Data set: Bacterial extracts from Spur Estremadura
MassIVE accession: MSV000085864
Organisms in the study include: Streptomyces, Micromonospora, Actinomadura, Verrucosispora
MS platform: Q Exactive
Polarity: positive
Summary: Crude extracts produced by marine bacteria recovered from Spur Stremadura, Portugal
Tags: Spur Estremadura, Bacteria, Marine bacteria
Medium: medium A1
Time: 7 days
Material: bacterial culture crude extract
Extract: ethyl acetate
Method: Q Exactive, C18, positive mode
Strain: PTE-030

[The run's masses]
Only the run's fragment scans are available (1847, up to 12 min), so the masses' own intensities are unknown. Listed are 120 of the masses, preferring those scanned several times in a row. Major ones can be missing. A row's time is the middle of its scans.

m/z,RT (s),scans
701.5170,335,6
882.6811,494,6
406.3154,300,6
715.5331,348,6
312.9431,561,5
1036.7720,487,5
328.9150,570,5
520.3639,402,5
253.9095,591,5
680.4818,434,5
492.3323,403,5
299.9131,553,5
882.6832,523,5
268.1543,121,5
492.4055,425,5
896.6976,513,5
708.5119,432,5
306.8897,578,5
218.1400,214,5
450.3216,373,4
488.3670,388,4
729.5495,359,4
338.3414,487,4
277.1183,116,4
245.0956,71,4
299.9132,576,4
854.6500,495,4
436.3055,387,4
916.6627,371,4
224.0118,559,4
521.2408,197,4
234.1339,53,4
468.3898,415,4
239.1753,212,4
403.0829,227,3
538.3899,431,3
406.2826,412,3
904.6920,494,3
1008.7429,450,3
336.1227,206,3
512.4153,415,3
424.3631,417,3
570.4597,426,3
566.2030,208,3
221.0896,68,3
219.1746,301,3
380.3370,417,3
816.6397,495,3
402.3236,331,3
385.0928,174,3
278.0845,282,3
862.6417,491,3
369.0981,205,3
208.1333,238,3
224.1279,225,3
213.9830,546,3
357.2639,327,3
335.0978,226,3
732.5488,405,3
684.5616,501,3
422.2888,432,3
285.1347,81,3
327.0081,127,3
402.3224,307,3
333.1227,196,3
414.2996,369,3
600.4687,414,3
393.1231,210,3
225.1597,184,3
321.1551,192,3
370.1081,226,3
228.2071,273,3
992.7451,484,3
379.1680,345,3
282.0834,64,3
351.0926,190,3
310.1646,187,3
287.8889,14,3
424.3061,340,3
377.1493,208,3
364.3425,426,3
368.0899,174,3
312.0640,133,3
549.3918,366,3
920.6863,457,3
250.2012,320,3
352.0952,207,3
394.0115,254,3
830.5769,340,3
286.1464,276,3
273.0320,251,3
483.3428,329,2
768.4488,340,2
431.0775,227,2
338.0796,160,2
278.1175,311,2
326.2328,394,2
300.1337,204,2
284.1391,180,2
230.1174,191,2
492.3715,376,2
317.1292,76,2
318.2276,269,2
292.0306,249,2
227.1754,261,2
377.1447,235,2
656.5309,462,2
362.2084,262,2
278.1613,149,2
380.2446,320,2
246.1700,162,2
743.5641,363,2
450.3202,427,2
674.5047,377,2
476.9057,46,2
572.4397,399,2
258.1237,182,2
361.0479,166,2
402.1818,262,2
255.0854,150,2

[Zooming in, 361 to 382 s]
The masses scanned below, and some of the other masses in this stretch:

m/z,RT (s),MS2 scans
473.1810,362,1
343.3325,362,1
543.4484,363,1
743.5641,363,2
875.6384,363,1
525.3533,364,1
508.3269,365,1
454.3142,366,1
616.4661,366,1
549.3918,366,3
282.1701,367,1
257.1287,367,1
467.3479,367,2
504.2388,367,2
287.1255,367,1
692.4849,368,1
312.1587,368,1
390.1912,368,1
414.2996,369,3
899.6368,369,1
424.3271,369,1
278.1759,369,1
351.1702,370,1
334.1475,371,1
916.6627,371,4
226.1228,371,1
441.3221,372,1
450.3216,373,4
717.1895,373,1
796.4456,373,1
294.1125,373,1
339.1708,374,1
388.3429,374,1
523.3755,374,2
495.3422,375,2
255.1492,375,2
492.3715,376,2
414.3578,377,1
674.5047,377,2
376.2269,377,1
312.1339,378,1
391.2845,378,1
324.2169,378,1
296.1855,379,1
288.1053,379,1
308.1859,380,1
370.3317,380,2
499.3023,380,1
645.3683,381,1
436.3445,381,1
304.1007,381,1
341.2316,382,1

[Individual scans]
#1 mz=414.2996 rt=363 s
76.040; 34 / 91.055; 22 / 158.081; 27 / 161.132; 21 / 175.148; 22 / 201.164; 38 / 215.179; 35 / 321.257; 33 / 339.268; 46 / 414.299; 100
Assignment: Composition C26H40NO3+; not identified further. Confidence 0.97. Class: Steroids and steroid derivatives.
Peak assignments:
m/z 414.299 C26H40NO3+ (precursor)
m/z 339.268 C24H35O+ (C2H5NO2 lost)
m/z 321.257 C24H33+ (C2H7NO3 lost)
m/z 215.179 C16H23+ (C10H17NO3 lost)
m/z 201.164 C15H21+
m/z 175.148 C13H19+
m/z 161.132 C12H17+
m/z 158.081 C7H12NO3+
m/z 91.055 C7H7+
m/z 76.040 C2H6NO2+

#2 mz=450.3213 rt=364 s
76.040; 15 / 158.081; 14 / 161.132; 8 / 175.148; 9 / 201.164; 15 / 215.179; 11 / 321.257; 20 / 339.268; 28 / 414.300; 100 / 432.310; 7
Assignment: C26H43NO5, seen as [M+H]+. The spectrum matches Glycoursodeoxycholic acid, C1CC2C(C(O)CC3CC(O)CCC32C)C2CCC(C(C)CCC(=O)NCC(=O)O)C12C (MSI level 2). Ambiguous: glycodeoxycholic acid (CC(CCC(=O)NCC(=O)O)C1CCC2C3CCC4CC(O)CCC4(C)C3CC(O)C12C) fits too.
Peak assignments:
m/z 432.310 C26H42NO4+ (H2O lost)
m/z 414.300 C26H40NO3+ (2 H2O lost)
m/z 339.268 C24H35O+
m/z 321.257 C24H33+
m/z 215.179 C16H23+
m/z 201.164 C15H21+
m/z 175.148 C13H19+
m/z 161.132 C12H17+
m/z 158.081 C7H12NO3+
m/z 76.040 C2H6NO2+

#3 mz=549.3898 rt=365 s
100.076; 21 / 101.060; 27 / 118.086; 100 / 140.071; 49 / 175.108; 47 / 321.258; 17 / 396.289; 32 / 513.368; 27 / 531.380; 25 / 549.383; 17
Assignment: C31H53N2O6+; most likely C31H52N2O6 as [M+H]+. No structure assigned. Confidence 0.91. Class: Steroids and steroid derivatives.
Peak assignments:
m/z 549.383 C31H53N2O6+ (precursor)
m/z 531.380 C31H51N2O5+ (H2O lost)
m/z 513.368 C31H49N2O4+ (2 H2O lost)
m/z 396.289 C23H40O5+•
m/z 175.108 C7H15N2O3+
m/z 140.071 C7H10NO2+
m/z 118.086 C5H12NO2+
m/z 101.060 C5H9O2+
m/z 100.076 C5H10NO+

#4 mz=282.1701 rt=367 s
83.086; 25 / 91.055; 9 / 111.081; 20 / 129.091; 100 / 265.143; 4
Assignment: Composition C15H24NO4+; not identified further. Confidence 1.00. Class: Fatty Acyls.
Peak assignments:
m/z 265.143 C15H21O4+ (NH3 lost)
m/z 129.091 C7H13O2+ (C8H11NO2 lost)
m/z 111.081 C7H11O+ (C8H13NO3 lost)
m/z 91.055 C7H7+ (C8H17NO4 lost)
m/z 83.086 C6H11+ (C9H13NO4 lost)

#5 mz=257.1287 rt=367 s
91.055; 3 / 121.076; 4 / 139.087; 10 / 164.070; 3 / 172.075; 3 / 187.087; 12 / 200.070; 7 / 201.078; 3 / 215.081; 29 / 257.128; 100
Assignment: Formula C15H16N2O2, ion [M+H]+. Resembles IPPD-Q (CC(C)NC1=CC(=O)C(Nc2ccccc2)=CC1=O) but not peak for peak; possibly an isomer.
Peak assignments:
m/z 257.128 C15H17N2O2+ (precursor)
m/z 215.081 C12H11N2O2+ (C3H6 lost)
m/z 200.070 C12H10NO2+ (C3H7N lost)
m/z 187.087 C11H11N2O+ (C4H6O lost)
m/z 172.075 C11H10NO+ (C4H7NO lost)
m/z 164.070 C9H10NO2+ (C6H7N lost)

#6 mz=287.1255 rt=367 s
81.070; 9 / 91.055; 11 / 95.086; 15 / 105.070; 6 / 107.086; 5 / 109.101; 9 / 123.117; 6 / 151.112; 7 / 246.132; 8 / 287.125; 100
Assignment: By mass alone: 151.112 C10H15O+, 123.117 C9H15+, 109.101 C8H13+, 107.086 C8H11+, 105.070 C8H9+, 95.086 C7H11+, 91.055 C7H7+, 81.070 C6H9+. Possible markers: 91.055 (benzyl or tropylium). No formula scored well. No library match.

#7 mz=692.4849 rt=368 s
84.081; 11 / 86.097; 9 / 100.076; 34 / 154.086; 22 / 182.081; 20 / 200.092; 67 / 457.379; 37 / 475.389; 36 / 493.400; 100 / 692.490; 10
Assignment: By mass alone: 100.076 C5H10NO+, 86.097 C5H12N+, 84.081 C5H10N+. Formula candidates: C38H66N3O8+ 0.12. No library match.

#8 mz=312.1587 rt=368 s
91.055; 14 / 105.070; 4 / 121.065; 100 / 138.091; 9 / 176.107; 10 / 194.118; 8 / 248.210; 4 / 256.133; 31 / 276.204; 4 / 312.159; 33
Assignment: Composition C19H22NO3+; not identified further. Confidence 0.99.
Peak assignments:
m/z 312.159 C19H22NO3+ (precursor)
m/z 256.133 C16H18NO2+ (C3H4O lost)
m/z 194.118 C11H16NO2+ (C8H6O lost)
m/z 176.107 C11H14NO+ (C8H8O2 lost)
m/z 138.091 C8H12NO+ (C11H10O2 lost)
m/z 121.065 C8H9O+ (C11H13NO2 lost)
m/z 105.070 C8H9+
m/z 91.055 C7H7+

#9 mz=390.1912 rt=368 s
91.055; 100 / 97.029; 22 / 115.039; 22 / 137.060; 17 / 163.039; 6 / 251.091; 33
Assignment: Ion formula probably C21H28NO6+. Confidence 0.78.
Peak assignments:
m/z 251.091 C13H15O5+ (C8H13NO lost)
m/z 163.039 C9H7O3+
m/z 137.060 C8H9O2+
m/z 115.039 C5H7O3+
m/z 97.029 C5H5O2+
m/z 91.055 C7H7+

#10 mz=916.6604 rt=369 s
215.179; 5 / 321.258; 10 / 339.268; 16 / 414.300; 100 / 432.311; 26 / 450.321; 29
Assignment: Elutes with scan 2, and the two masses fit one molecule, C26H43NO5, as [M+H]+ there and [2M+NH4]+ here. That would make the ion C52H90N3O10+.
Peak assignments:
m/z 450.321 C26H44NO5+
m/z 432.311 C26H42NO4+
m/z 414.300 C26H40NO3+
m/z 339.268 C24H35O+
m/z 321.258 C24H33+
m/z 215.179 C16H23+

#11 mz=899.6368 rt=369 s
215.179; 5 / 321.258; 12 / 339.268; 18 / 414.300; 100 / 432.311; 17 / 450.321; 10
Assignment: Elutes with scan 2, and together they fit one molecule, C26H43NO5, as [M+H]+ there and [2M+H]+ here. So this ion is probably C52H87N2O10+.
Peak assignments:
m/z 450.321 C26H44NO5+
m/z 432.311 C26H42NO4+
m/z 414.300 C26H40NO3+
m/z 339.268 C24H35O+
m/z 321.258 C24H33+
m/z 215.179 C16H23+

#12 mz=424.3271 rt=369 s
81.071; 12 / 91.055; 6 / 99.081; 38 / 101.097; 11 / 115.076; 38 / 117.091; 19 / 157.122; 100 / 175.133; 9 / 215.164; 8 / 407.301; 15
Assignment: C21H46NO7+; most likely C21H42O7 as [M+NH4]+. No structure assigned. Confidence 0.95. Class: Organooxygen compounds.
Structure candidates for C21H42O7 [M+NH4]+, most likely first:
C=CCOCC(C)OCC(C)OCC(C)OCC(C)OCC(C)OCC(C)O, p=41%
something else, p=59%
Peak assignments:
m/z 407.301 C21H43O7+ (NH3 lost)
m/z 215.164 C12H23O3+
m/z 175.133 C9H19O3+
m/z 157.122 C9H17O2+
m/z 117.091 C6H13O2+
m/z 115.076 C6H11O2+
m/z 101.097 C6H13O+
m/z 99.081 C6H11O+
m/z 91.055 C7H7+
m/z 81.071 C6H9+

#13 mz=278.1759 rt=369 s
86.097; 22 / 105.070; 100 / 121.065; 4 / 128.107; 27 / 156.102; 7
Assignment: C16H24NO3+; most likely C16H23NO3 as [M+H]+. No structure assigned. Confidence 0.98.
Peak assignments:
m/z 156.102 C8H14NO2+ (C8H10O lost)
m/z 128.107 C7H14NO+ (C9H10O2 lost)
m/z 121.065 C8H9O+ (C8H15NO2 lost)
m/z 105.070 C8H9+ (C8H15NO3 lost)
m/z 86.097 C5H12N+ (C11H12O3 lost)

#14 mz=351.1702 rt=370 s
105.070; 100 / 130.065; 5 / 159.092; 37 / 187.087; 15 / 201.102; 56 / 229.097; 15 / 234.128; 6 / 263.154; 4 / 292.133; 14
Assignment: C21H23N2O3+; most likely C21H22N2O3 as [M+H]+. No structure assigned. Confidence 1.00.
Structure candidates for C21H22N2O3 [M+H]+, most likely first:
CC(=O)NC(Cc1c[nH]c2ccccc12)C(=O)OCCc1ccccc1 (in silico), p=20%
CC(=O)NC(Cc1c[nH]c2ccccc12)C(=O)OCc1ccc(C)cc1, p=9%
something else, p=71%
Peak assignments:
m/z 292.133 C19H18NO2+ (C2H5NO lost)
m/z 263.154 C18H19N2+ (C3H4O3 lost)
m/z 234.128 C17H16N+ (C4H7NO3 lost)
m/z 229.097 C13H13N2O2+ (C8H10O lost)
m/z 201.102 C12H13N2O+ (C9H10O2 lost)
m/z 187.087 C11H11N2O+ (C10H12O2 lost)
m/z 159.092 C10H11N2+ (C11H12O3 lost)
m/z 130.065 C9H8N+
m/z 105.070 C8H9+

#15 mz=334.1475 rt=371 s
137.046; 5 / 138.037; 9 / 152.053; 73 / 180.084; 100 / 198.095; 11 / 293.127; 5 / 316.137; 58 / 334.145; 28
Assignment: Ion formula probably C18H24NO3S+. Confidence 0.87.
Peak assignments:
m/z 334.145 C18H24NO3S+ (precursor)
m/z 316.137 C18H22NO2S+ (H2O lost)
m/z 198.095 C10H16NOS+ (C8H8O2 lost)
m/z 180.084 C10H14NS+ (C8H10O3 lost)
m/z 152.053 C8H10NS+ (C10H14O3 lost)
m/z 138.037 C7H8NS+ (C11H16O3 lost)

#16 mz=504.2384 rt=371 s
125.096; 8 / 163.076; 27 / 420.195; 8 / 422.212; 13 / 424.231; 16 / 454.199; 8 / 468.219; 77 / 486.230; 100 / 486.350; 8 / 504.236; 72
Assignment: Formula candidates: C18H38N3O13+ 0.48. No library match.

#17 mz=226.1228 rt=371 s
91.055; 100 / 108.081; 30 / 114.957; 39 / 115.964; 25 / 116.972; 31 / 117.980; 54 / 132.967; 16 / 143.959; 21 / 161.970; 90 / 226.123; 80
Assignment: C15H16NO+; most likely C15H15NO as [M+H]+. No structure assigned. Some main peaks are unassigned, so the spectrum may be mixed.

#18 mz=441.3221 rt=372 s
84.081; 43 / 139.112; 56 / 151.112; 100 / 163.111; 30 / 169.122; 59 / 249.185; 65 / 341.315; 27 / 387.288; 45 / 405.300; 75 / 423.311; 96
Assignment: Losses from the precursor: H2O to 423.311, 2 H2O to 405.300. Formula candidates: C26H41N4O2+ 0.85. The first would be C26H40N4O2 as [M+H]+. Under C26H41N4O2+: fragment formulas: 423.311 C26H39N4O+, 405.300 C26H37N4+, 249.185 C16H25O2+, 169.122 C10H17O2+, 163.111 C11H15O+, 151.112 C10H15O+, 139.112 C9H15O+, 84.081 C5H10N+. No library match.

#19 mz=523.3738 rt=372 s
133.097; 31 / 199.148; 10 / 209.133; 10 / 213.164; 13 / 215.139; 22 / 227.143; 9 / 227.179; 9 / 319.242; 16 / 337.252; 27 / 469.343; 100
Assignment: C29H51N2O6+; most likely C29H50N2O6 as [M+H]+. No structure assigned. Confidence 0.78. Class: Steroids and steroid derivatives.
Peak assignments:
m/z 469.343 C29H45N2O3+ (3 H2O lost)
m/z 227.179 C17H23+
m/z 227.143 C16H19O+
m/z 215.139 C10H19N2O3+
m/z 213.164 C16H21+
m/z 209.133 C16H17+
m/z 199.148 C15H19+
m/z 133.097 C5H13N2O2+

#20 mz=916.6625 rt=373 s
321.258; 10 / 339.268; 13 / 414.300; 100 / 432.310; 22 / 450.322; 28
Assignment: Elutes with scan 2, and together they fit one molecule, C26H43NO5, as [M+H]+ there and [2M+NH4]+ here. The ion is then C52H90N3O10+.
Peak assignments:
m/z 450.322 C26H44NO5+
m/z 432.310 C26H42NO4+
m/z 414.300 C26H40NO3+
m/z 339.268 C24H35O+
m/z 321.258 C24H33+

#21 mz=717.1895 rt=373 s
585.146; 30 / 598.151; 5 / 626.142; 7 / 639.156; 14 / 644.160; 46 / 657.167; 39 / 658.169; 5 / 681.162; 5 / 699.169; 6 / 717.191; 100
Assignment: Losses from the precursor: C2H4O2 to 657.167, C5H8O4 to 585.146. Formula candidates: C34H34N2NaO14+ 0.12. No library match.

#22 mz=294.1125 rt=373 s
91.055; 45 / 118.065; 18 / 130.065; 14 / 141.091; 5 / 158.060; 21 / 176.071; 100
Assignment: C18H16NO3+; most likely C18H15NO3 as [M+H]+. No structure assigned. Confidence 0.99. Class: Indoles and derivatives.
Structure candidates for C18H15NO3 [M+H]+, most likely first:
O=C(Cc1ccccc1)OCC(=O)c1c[nH]c2ccccc12 (in silico), p=20%
something else, p=80%
Peak assignments:
m/z 176.071 C10H10NO2+ (C8H6O lost)
m/z 158.060 C10H8NO+ (C8H8O2 lost)
m/z 130.065 C9H8N+ (C9H8O3 lost)
m/z 118.065 C8H8N+ (C10H8O3 lost)
m/z 91.055 C7H7+

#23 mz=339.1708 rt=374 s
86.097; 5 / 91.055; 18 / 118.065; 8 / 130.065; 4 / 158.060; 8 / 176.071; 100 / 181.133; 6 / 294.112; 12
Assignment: Composition C20H23N2O3+; not identified further. Confidence 0.96.
Peak assignments:
m/z 294.112 C18H16NO3+ (C2H7N lost)
m/z 181.133 C10H17N2O+ (C10H6O2 lost)
m/z 176.071 C10H10NO2+ (C10H13NO lost)
m/z 158.060 C10H8NO+ (C10H15NO2 lost)
m/z 130.065 C9H8N+
m/z 118.065 C8H8N+
m/z 91.055 C7H7+
m/z 86.097 C5H12N+

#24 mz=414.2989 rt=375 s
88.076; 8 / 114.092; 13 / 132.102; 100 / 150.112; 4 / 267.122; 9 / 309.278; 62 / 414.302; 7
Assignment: Elutes with scan 2, and the two masses fit one molecule, C26H43NO5, as [M+H]+ there and [M+H-2H2O]+ here. That would make the ion C26H40NO3+.
Peak assignments:
m/z 414.302 C26H40NO3+ (precursor)
m/z 309.278 C20H37O2+ (C6H3NO lost)
m/z 150.112 C6H16NO3+
m/z 132.102 C6H14NO2+
m/z 114.092 C6H12NO+
m/z 88.076 C4H10NO+

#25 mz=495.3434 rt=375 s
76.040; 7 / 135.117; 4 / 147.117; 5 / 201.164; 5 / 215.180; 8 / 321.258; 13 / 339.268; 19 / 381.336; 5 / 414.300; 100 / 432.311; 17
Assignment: C27H47N2O6+; most likely C27H43NO6 as [M+NH4]+. No structure assigned. Confidence 0.95. Class: Steroids and steroid derivatives.
Structure candidates for C27H43NO6 [M+NH4]+, most likely first:
CC(CCC(=O)NCC(=O)O)C1CCC2C3CCC4CC(OC=O)CCC4(C)C3CC(O)C12C (in silico), p=9%
CC(CCC(=O)NCC(=O)O)C1CCC2C3CCC4CC(O)CCC4(C)C3CC(OC=O)C12C (in silico), p=4%
something else, p=87%
Peak assignments:
m/z 432.311 C26H42NO4+ (CH5NO2 lost)
m/z 414.300 C26H40NO3+
m/z 381.336 C24H45O3+ (C3H2N2O3 lost)
m/z 339.268 C24H35O+
m/z 321.258 C24H33+
m/z 215.180 C16H23+
m/z 201.164 C15H21+
m/z 147.117 C11H15+
m/z 135.117 C10H15+
m/z 76.040 C2H6NO2+

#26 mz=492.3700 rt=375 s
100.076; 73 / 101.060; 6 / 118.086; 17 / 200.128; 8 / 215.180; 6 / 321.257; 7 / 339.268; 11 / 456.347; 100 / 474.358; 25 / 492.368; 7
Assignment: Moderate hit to Val-DCA, C(CC(C)C1CCC2C3CCC4CC(O)CCC4(C)C3CC(O)C12C)C(=O)NC(C(=O)O)C(C)C; C29H49NO5 as [M+H]+. The formula is firmer than the structure. The isomer Val-UDCA (CC(C)C(NC(=O)CCC(C)C1CCC2C3C(O)CC4CC(O)CCC4(C)C3CCC12C)C(=O)O) fits about as well.
Peak assignments:
m/z 492.368 C29H50NO5+ (precursor)
m/z 474.358 C29H48NO4+ (H2O lost)
m/z 456.347 C29H46NO3+ (2 H2O lost)
m/z 215.180 C16H23+
m/z 200.128 C10H18NO3+
m/z 118.086 C5H12NO2+

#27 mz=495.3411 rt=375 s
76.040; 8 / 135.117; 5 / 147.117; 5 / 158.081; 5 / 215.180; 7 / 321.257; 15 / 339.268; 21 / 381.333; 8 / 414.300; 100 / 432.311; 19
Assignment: C27H47N2O6+; most likely C27H43NO6 as [M+NH4]+. No structure assigned. Confidence 0.95.
Structure candidates for C27H43NO6 [M+NH4]+, most likely first:
CC(CCC(=O)NCC(=O)O)C1CCC2C3CCC4CC(OC=O)CCC4(C)C3CC(O)C12C (in silico), p=9%
CC(CCC(=O)NCC(=O)O)C1CCC2C3CCC4CC(O)CCC4(C)C3CC(OC=O)C12C (in silico), p=4%
something else, p=87%
Peak assignments:
m/z 432.311 C26H42NO4+ (CH5NO2 lost)
m/z 414.300 C26H40NO3+
m/z 339.268 C24H35O+
m/z 321.257 C24H33+
m/z 215.180 C16H23+
m/z 158.081 C7H12NO3+
m/z 147.117 C11H15+
m/z 135.117 C10H15+
m/z 76.040 C2H6NO2+

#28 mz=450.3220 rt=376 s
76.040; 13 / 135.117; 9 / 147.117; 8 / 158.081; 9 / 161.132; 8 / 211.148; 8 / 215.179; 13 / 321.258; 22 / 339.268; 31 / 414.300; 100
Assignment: Composition C26H44NO5+; not identified further. Confidence 1.00. Class: Steroids and steroid derivatives.
Peak assignments:
m/z 414.300 C26H40NO3+ (2 H2O lost)
m/z 339.268 C24H35O+
m/z 321.258 C24H33+
m/z 215.179 C16H23+
m/z 211.148 C16H19+
m/z 161.132 C12H17+
m/z 158.081 C7H12NO3+
m/z 147.117 C11H15+
m/z 135.117 C10H15+
m/z 76.040 C2H6NO2+

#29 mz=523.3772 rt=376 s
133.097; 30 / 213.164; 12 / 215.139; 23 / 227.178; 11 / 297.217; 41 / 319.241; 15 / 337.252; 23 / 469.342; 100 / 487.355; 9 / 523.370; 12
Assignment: C29H51N2O6+; most likely C29H50N2O6 as [M+H]+. No structure assigned. Confidence 0.78.
Peak assignments:
m/z 523.370 C29H51N2O6+ (precursor)
m/z 487.355 C29H47N2O4+ (2 H2O lost)
m/z 469.342 C29H45N2O3+ (3 H2O lost)
m/z 297.217 C16H29N2O3+
m/z 215.139 C10H19N2O3+
m/z 213.164 C16H21+
m/z 133.097 C5H13N2O2+

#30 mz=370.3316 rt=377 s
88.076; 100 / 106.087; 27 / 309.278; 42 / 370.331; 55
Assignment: Lipid FA 18:1 amide of diethanolamine (C22H43NO3, [M+H]+); chains and positions are not fixed. Confidence 0.97.
Peak assignments:
m/z 370.331 C22H44NO3+ (precursor)
m/z 309.278 C20H37O2+ (C2H7NO lost)
m/z 106.087 C4H12NO2+
m/z 88.076 C4H10NO+

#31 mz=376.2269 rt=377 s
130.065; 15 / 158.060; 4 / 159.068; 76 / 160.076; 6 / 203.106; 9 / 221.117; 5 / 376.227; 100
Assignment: Composition C25H30NO2+; not identified further. Confidence 0.92.
Peak assignments:
m/z 376.227 C25H30NO2+ (precursor)
m/z 203.106 C13H15O2+ (C12H15N lost)
m/z 160.076 C10H10NO+
m/z 159.068 C10H9NO+•
m/z 158.060 C10H8NO+
m/z 130.065 C9H8N+

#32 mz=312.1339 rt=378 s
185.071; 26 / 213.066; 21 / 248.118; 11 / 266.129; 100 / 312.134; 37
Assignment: C17H18N3O3+; most likely C17H17N3O3 as [M+H]+. No structure assigned. Confidence 1.00.
Structure candidates for C17H17N3O3 [M+H]+, most likely first:
CC(C)C(NC(=O)c1cc2c(cn1)[nH]c1ccccc12)C(=O)O, p=31%
CC(C)C(NC(=O)c1nccc2c1[nH]c1ccccc12)C(=O)O (in silico), p=9%
something else, p=60%
Peak assignments:
m/z 312.134 C17H18N3O3+ (precursor)
m/z 266.129 C16H16N3O+ (CH2O2 lost)
m/z 248.118 C16H14N3+ (CH2O2 + H2O lost)
m/z 213.066 C12H9N2O2+ (C5H9NO lost)
m/z 185.071 C11H9N2O+ (C6H9NO2 lost)

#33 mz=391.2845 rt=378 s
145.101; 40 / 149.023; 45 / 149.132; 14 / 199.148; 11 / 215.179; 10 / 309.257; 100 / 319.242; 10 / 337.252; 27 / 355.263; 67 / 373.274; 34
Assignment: Level 2: 12-Ketolithocholic acid | C24H38O4 | [M+H]+ | CC(CCC(=O)O)C1CCC2C3CCC4CC(O)CCC4(C)C3CC(=O)C12C.
Peak assignments:
m/z 373.274 C24H37O3+ (H2O lost)
m/z 355.263 C24H35O2+ (2 H2O lost)
m/z 337.252 C24H33O+ (3 H2O lost)
m/z 319.242 C24H31+
m/z 309.257 C23H33+
m/z 215.179 C16H23+ (C8H16O4 lost)
m/z 199.148 C15H19+ (C9H20O4 lost)
m/z 149.132 C11H17+
m/z 145.101 C11H13+

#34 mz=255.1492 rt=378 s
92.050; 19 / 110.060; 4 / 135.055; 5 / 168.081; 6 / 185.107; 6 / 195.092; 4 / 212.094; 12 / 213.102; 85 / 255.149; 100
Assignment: Composition C16H19N2O+; not identified further. Confidence 0.99.
Peak assignments:
m/z 255.149 C16H19N2O+ (precursor)
m/z 213.102 C13H13N2O+ (C3H6 lost)
m/z 212.094 C13H12N2O+•
m/z 195.092 C13H11N2+ (C3H8O lost)
m/z 185.107 C12H13N2+ (C4H6O lost)
m/z 168.081 C12H10N+ (C4H9NO lost)
m/z 135.055 C7H7N2O+ (C9H12 lost)
m/z 110.060 C6H8NO+ (C10H11N lost)
m/z 92.050 C6H6N+ (C10H13NO lost)

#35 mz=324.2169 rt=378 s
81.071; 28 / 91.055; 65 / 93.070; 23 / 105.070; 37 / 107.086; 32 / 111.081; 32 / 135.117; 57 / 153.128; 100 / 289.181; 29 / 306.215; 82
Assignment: C18H30NO4+; most likely C18H26O4 as [M+NH4]+. No structure assigned. Confidence 0.92.
Peak assignments:
m/z 289.181 C18H25O3+ (H2O + NH3 lost)
m/z 153.128 C10H17O+ (C8H13NO3 lost)
m/z 135.117 C10H15+ (C8H15NO4 lost)
m/z 111.081 C7H11O+
m/z 107.086 C8H11+
m/z 105.070 C8H9+
m/z 93.070 C7H9+
m/z 91.055 C7H7+
m/z 81.071 C6H9+

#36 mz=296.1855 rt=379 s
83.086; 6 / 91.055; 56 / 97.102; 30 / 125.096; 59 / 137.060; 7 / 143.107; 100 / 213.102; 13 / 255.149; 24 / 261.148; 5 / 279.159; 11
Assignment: Composition C16H26NO4+; not identified further. Confidence 1.00.
Peak assignments:
m/z 279.159 C16H23O4+ (NH3 lost)
m/z 261.148 C16H21O3+ (H2O + NH3 lost)
m/z 143.107 C8H15O2+ (C8H11NO2 lost)
m/z 137.060 C8H9O2+ (C8H17NO2 lost)
m/z 125.096 C8H13O+ (C8H13NO3 lost)
m/z 97.102 C7H13+ (C9H13NO4 lost)
m/z 91.055 C7H7+
m/z 83.086 C6H11+

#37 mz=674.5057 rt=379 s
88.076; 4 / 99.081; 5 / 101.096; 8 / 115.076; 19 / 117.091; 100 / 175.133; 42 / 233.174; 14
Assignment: Likely PPG (11), CC(O)COC(C)COC(C)COC(C)COC(C)COC(C)COC(C)COC(C)COC(C)COC(C)COC(C)CO (C33H68O12, [M+NH4]+). Confidence 0.70. Class: Organooxygen compounds.
Structure candidates for C33H68O12 [M+NH4]+, most likely first:
PPG (11), CC(O)COC(C)COC(C)COC(C)COC(C)COC(C)COC(C)COC(C)COC(C)COC(C)COC(C)CO, p=70%
something else, p=30%
Peak assignments:
m/z 233.174 C12H25O4+
m/z 175.133 C9H19O3+
m/z 117.091 C6H13O2+
m/z 115.076 C6H11O2+
m/z 101.096 C6H13O+
m/z 99.081 C6H11O+

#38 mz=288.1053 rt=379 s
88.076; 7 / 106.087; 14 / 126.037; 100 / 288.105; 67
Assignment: Ion formula probably C16H18NO2S+. Confidence 0.59.
Peak assignments:
m/z 288.105 C16H18NO2S+ (precursor)
m/z 126.037 C6H8NS+ (C10H10O2 lost)
m/z 106.087 C4H12NO2+ (C12H6S lost)
m/z 88.076 C4H10NO+

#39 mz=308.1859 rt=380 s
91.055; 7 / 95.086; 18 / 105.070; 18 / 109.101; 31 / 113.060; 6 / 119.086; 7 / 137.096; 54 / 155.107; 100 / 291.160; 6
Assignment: Composition C17H26NO4+; not identified further. Confidence 0.99.
Peak assignments:
m/z 291.160 C17H23O4+ (NH3 lost)
m/z 155.107 C9H15O2+ (C8H11NO2 lost)
m/z 137.096 C9H13O+ (C8H13NO3 lost)
m/z 119.086 C9H11+ (C8H15NO4 lost)
m/z 113.060 C6H9O2+ (C11H17NO2 lost)
m/z 109.101 C8H13+ (C9H13NO4 lost)
m/z 105.070 C8H9+
m/z 95.086 C7H11+
m/z 91.055 C7H7+

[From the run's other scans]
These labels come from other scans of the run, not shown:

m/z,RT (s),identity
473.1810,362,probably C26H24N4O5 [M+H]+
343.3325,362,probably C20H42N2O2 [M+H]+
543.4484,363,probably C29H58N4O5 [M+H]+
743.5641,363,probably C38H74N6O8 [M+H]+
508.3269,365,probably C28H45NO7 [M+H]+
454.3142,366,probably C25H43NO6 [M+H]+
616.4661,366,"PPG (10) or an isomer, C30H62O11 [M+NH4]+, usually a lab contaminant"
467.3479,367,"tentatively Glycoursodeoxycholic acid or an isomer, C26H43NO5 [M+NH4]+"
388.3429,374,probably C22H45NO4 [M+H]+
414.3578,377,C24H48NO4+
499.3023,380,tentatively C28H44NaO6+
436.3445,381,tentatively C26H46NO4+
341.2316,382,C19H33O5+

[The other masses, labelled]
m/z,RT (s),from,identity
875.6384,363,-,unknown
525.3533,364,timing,probably [M+NH4]+ of the molecule that gives 508.3269 (C28H45NO7)
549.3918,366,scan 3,probably C31H52N2O6 [M+H]+
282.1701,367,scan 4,C15H24NO4+
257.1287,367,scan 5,"tentatively IPPD-Q or an isomer, C15H16N2O2 [M+H]+, usually a lab contaminant"
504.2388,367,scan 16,unknown
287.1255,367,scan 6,unknown
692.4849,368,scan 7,unknown
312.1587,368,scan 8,C19H22NO3+
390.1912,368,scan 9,tentatively C21H28NO6+
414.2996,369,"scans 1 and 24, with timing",probably [M+H-2H2O]+ of the molecule that gives 450.3216 (putatively Glycoursodeoxycholic acid or an isomer)
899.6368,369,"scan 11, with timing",probably [2M+H]+ of the molecule that gives 450.3216 (putatively Glycoursodeoxycholic acid or an isomer)
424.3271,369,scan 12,probably C21H42O7 [M+NH4]+
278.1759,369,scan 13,probably C16H23NO3 [M+H]+
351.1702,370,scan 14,probably C21H22N2O3 [M+H]+
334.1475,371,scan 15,tentatively C18H24NO3S+
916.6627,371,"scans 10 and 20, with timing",probably [2M+NH4]+ of the molecule that gives 450.3216 (putatively Glycoursodeoxycholic acid or an isomer)
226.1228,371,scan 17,probably C15H15NO [M+H]+ (the spectrum may be mixed)
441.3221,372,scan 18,unknown
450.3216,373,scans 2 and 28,"putatively Glycoursodeoxycholic acid or an isomer, C26H43NO5 [M+H]+"
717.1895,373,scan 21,unknown
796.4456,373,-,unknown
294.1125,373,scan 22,probably C18H15NO3 [M+H]+
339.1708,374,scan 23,C20H23N2O3+
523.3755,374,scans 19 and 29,probably C29H50N2O6 [M+H]+
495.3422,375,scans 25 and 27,probably C27H43NO6 [M+NH4]+
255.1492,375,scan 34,C16H19N2O+
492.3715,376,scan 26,"tentatively Val-DCA or an isomer, C29H49NO5 [M+H]+"
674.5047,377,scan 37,"likely PPG (11), C33H68O12 [M+NH4]+, usually a lab contaminant"
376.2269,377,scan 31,C25H30NO2+
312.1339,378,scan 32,probably C17H17N3O3 [M+H]+
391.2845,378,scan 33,"putatively 12-Ketolithocholic acid, C24H38O4 [M+H]+"
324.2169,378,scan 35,probably C18H26O4 [M+NH4]+
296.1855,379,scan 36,C16H26NO4+
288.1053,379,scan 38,tentatively C16H18NO2S+
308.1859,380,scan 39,C17H26NO4+
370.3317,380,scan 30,"FA 18:1 amide of diethanolamine, C22H43NO3 [M+H]+, usually a lab contaminant"
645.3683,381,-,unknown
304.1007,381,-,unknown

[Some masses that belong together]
- At 365 s, 2 masses probably come from one molecule, C28H45NO7: 508.3269 [M+H]+ and 525.3533 [M+NH4]+.
- At 373 s, 4 masses probably come from one molecule, putatively Glycoursodeoxycholic acid or an isomer (C26H43NO5): 450.3216 [M+H]+, 414.2996 [M+H-2H2O]+, 899.6368 [2M+H]+ and 916.6627 [2M+NH4]+.